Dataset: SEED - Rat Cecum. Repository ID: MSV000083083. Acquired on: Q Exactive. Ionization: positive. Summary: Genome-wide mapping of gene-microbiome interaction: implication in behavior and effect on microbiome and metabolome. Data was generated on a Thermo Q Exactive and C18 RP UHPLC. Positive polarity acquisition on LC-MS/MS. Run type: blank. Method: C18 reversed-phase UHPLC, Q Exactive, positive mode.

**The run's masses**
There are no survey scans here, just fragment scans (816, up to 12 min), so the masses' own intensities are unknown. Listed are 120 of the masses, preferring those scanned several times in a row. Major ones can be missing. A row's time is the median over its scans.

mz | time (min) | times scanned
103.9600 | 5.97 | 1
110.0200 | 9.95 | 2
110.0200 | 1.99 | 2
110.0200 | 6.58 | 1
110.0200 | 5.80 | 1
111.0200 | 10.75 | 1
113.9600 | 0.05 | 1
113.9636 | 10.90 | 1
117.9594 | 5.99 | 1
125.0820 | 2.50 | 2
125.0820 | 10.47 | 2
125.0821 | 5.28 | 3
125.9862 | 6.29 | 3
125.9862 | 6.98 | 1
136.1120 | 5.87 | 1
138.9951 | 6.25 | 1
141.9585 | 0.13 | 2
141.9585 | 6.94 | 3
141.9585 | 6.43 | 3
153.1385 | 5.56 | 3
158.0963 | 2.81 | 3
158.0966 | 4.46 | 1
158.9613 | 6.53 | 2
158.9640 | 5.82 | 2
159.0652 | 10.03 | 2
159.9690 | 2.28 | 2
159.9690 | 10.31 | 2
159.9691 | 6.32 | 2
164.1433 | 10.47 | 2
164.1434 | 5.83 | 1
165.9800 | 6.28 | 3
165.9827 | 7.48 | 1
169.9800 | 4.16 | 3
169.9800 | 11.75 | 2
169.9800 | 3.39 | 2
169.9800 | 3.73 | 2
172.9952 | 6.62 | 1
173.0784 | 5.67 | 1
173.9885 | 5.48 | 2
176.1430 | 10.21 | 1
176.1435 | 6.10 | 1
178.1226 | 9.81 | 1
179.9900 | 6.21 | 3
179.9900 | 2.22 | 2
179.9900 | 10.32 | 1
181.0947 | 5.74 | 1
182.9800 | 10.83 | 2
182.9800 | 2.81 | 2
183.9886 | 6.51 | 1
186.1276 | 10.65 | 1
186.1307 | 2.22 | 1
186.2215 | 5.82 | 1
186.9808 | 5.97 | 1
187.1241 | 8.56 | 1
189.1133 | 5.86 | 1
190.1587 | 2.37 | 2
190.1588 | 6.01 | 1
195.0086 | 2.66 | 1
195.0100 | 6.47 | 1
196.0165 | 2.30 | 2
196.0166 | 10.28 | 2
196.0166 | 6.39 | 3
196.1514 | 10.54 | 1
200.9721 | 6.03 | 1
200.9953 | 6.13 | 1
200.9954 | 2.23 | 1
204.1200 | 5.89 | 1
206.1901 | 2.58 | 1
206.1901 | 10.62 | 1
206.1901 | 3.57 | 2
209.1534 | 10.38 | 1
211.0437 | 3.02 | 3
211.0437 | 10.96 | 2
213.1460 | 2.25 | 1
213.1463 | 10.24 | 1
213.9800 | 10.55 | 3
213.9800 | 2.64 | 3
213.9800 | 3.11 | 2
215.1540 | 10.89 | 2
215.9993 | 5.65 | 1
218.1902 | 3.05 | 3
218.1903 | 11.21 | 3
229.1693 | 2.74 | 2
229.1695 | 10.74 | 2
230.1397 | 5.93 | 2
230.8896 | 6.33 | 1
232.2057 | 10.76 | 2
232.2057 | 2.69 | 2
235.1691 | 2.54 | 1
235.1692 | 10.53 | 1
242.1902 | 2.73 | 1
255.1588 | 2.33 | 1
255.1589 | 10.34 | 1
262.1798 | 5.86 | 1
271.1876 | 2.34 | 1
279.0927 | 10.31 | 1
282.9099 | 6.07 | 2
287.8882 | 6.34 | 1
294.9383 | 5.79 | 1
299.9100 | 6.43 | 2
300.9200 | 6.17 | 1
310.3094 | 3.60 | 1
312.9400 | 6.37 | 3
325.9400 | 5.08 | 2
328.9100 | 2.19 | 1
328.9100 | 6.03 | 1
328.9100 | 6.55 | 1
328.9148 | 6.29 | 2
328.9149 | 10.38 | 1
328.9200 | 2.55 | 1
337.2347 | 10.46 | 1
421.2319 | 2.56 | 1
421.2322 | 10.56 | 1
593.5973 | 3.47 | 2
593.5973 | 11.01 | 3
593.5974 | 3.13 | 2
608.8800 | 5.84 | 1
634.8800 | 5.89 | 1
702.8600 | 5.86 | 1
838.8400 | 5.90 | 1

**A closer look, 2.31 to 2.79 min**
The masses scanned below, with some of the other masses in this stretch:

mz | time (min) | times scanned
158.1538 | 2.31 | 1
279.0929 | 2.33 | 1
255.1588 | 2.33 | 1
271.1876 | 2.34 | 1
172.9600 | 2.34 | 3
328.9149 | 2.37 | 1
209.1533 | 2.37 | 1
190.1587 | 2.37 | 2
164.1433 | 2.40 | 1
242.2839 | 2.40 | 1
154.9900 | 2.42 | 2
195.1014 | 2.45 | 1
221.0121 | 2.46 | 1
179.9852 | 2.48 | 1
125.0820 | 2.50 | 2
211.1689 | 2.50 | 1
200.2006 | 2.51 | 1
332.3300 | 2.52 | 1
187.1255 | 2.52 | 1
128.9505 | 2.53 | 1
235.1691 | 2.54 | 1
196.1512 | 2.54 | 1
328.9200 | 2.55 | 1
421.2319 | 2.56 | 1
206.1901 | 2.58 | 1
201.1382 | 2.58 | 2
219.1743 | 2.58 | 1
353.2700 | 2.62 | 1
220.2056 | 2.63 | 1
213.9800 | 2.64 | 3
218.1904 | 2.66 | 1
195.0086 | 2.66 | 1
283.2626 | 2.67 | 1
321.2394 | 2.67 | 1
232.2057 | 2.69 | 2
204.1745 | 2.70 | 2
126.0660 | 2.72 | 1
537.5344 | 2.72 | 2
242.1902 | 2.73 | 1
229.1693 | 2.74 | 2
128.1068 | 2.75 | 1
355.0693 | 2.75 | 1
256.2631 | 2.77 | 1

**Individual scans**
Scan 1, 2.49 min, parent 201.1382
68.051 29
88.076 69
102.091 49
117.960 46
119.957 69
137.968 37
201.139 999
Ion formula probably C13H17N2+. A better scan would help confirm this.

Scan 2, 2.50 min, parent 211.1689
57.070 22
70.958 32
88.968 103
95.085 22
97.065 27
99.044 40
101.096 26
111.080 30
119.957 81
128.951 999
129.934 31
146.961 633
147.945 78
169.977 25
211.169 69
Ion formula C13H23O2+; adduct and structure open. A better scan would help confirm this. Much of the strong signal is not assigned to this ion.

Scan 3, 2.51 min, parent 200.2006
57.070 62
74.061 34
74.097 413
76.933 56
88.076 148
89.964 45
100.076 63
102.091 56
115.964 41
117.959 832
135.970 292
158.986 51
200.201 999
Ion C12H26NO+, likely [M+H]+ of C12H25NO; structure open.

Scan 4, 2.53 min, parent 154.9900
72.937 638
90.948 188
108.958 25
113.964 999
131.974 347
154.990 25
Reads as inorganic or metal-containing ion.

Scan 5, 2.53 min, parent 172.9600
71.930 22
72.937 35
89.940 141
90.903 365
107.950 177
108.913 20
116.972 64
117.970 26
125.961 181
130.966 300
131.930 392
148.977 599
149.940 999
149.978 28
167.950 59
Reads as inorganic or metal-containing ion.

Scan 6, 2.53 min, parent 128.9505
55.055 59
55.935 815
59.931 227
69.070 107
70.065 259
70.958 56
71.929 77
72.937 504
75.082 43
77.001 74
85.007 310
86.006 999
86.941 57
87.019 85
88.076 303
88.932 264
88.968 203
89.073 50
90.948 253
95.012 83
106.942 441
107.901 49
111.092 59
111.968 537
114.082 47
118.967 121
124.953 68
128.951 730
Reads as inorganic or metal-containing ion.

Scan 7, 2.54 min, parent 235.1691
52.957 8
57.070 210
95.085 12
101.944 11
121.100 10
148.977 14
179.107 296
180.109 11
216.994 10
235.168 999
[M+H]+ of C15H22O2; a weak lead is 3,5-Ditert-butyl-4-hydroxybenzaldehyde, CC(C)(C)c1cc(C=O)cc(C(C)(C)C)c1O or something close to it.
Peak assignments: 57.070 = C4H9+ loss of C11H14O2 | 179.107 = C11H15O2+ loss of C4H8 | 235.168 = C15H23O2+ (precursor)
Chance of each structure for C15H22O2 [M+H]+: 3,5-Ditert-butyl-4-hydroxybenzaldehyde, CC(C)(C)c1cc(C=O)cc(C(C)(C)C)c1O 0.44 | 3,5-Di-tert-butylsalicylaldehyde, CC(C)(C)c1cc(C=O)c(O)c(C(C)(C)C)c1 0.06 | not listed 0.50

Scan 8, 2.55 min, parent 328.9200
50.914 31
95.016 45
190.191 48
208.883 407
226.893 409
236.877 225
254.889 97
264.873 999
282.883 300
Reads as inorganic or metal-containing ion.

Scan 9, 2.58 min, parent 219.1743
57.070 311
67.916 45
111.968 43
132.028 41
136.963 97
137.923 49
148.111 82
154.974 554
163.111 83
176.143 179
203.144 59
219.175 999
Ion formula C15H23O+; adduct and structure open. A better scan would help confirm this.

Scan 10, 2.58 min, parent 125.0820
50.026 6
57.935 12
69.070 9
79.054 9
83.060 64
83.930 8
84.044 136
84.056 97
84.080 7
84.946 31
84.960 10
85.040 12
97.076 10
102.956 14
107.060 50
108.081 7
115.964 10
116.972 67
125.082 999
Ion formula probably C5H9N4+.

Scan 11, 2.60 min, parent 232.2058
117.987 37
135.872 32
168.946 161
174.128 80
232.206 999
Ion formula probably C16H26N+.

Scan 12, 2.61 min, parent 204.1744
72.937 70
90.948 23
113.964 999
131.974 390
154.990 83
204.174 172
Ion formula probably C14H22N+. The call may need more than this one scan. Much of the strong signal is not assigned to this ion.

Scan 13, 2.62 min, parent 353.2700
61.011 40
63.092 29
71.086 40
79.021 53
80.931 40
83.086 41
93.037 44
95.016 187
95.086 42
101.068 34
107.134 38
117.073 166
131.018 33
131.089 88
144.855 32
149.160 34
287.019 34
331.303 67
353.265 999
Not annotated.

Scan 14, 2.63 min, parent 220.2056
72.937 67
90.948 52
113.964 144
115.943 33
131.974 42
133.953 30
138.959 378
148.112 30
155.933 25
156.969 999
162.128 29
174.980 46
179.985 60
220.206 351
Reads as inorganic or metal-containing ion.

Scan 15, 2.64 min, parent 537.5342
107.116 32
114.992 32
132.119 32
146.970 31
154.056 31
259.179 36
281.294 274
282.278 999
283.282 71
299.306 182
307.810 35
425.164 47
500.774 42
[M+H]+ of C34H68N2O2; a weak lead is N-[2-(hexadecanoylamino)ethyl]hexadecanamide, CCCCCCCCCCCCCCCC(=O)NCCNC(=O)CCCCCCCCCCCCCCC or something close to it. Likely class: Fatty Acyls. A better scan would help confirm this.
Peak assignments: 282.278 = C18H36NO+ | 299.306 = C18H39N2O+

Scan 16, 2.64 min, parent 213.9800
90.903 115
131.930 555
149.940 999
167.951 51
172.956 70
Reads as inorganic or metal-containing ion.

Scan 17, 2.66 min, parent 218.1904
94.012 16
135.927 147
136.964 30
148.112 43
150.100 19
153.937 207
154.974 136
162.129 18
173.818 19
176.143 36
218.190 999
Ion formula probably C15H24N+. A better scan would help confirm this.

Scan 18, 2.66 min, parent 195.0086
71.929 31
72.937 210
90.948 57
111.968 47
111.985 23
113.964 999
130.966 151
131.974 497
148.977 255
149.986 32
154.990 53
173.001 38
Reads as inorganic or metal-containing ion.

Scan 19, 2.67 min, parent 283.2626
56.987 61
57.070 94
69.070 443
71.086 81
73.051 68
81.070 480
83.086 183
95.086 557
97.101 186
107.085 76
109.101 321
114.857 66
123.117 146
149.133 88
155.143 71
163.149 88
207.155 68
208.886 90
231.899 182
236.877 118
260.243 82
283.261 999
Tentative formulas, best first: C18H35O2+, score 0.81. If right, neutral C18H34O2, [M+H]+. Assuming C18H35O2+: assigned product ions: 155.143 C10H19O+, 149.133 C11H17+, 123.117 C9H15+, 109.101 C8H13+, 107.085 C8H11+, 97.101 C7H13+, 95.086 C7H11+, 83.086 C6H11+, 81.070 C6H9+, 71.086 C5H11+, 69.070 C5H9+, 57.070 C4H9+.

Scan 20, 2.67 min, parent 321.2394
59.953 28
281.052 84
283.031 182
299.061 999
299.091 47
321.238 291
Reads as siloxane background ion.

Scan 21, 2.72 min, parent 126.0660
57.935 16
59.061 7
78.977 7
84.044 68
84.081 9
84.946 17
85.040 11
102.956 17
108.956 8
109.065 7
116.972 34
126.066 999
Ion C5H8N3O+, likely [M+H]+ of C5H7N3O; structure open.

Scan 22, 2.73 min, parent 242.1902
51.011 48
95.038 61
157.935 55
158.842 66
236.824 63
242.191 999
Ion formula probably C17H24N+.

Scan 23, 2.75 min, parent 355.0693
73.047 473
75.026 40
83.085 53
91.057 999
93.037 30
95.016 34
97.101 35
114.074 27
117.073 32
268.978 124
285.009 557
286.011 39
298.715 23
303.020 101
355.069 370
Reads as siloxane background ion.

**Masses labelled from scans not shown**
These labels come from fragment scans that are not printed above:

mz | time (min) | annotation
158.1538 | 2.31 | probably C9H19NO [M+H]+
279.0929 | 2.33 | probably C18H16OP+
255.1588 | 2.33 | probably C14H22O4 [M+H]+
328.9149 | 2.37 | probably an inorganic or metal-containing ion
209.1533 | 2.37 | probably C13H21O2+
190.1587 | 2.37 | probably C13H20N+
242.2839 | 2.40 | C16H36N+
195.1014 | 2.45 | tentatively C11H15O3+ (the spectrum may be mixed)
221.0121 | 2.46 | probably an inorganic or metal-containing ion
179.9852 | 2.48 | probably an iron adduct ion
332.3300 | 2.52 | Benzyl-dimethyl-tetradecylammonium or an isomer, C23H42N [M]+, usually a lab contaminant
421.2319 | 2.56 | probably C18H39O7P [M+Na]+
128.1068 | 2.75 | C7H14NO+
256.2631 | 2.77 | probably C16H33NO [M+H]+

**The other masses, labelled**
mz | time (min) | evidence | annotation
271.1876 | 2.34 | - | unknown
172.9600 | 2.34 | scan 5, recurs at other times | probably an inorganic or metal-containing ion (perhaps background, or a peak's tail)
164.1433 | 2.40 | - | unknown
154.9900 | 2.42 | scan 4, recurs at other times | probably an inorganic or metal-containing ion (perhaps background, or a peak's tail)
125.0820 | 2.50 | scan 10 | tentatively C5H9N4+
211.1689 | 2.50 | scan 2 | probably C13H23O2+ (the spectrum may be mixed)
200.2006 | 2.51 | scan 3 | probably C12H25NO [M+H]+
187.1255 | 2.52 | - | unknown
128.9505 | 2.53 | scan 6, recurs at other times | probably an inorganic or metal-containing ion (perhaps background, or a peak's tail)
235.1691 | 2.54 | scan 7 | tentatively 3,5-Ditert-butyl-4-hydroxybenzaldehyde or an isomer, C15H22O2 [M+H]+, usually a lab contaminant
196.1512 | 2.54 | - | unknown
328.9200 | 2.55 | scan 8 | probably an inorganic or metal-containing ion
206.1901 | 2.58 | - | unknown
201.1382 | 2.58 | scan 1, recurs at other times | tentatively C13H17N2+ (perhaps background, or a peak's tail)
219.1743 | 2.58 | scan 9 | probably C15H23O+
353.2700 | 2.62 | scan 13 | unknown
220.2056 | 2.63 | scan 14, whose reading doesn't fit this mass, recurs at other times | unknown (perhaps background, or a peak's tail)
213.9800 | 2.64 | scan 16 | probably an inorganic or metal-containing ion
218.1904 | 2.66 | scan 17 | tentatively C15H24N+
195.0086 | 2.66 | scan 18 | probably an inorganic or metal-containing ion
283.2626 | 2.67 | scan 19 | unknown
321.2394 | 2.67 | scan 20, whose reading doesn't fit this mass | unknown
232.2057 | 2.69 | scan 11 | tentatively C16H26N+
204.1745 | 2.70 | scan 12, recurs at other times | tentatively C14H22N+ (the spectrum may be mixed) (perhaps background, or a peak's tail)
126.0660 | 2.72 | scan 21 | probably C5H7N3O [M+H]+
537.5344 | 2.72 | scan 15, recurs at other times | tentatively N-[2-(hexadecanoylamino)ethyl]hexadecanamide or an isomer, C34H68N2O2 [M+H]+, usually a lab contaminant (perhaps background, or a peak's tail)
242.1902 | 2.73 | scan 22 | tentatively C17H24N+
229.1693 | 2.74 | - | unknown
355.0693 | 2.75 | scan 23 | probably a siloxane background ion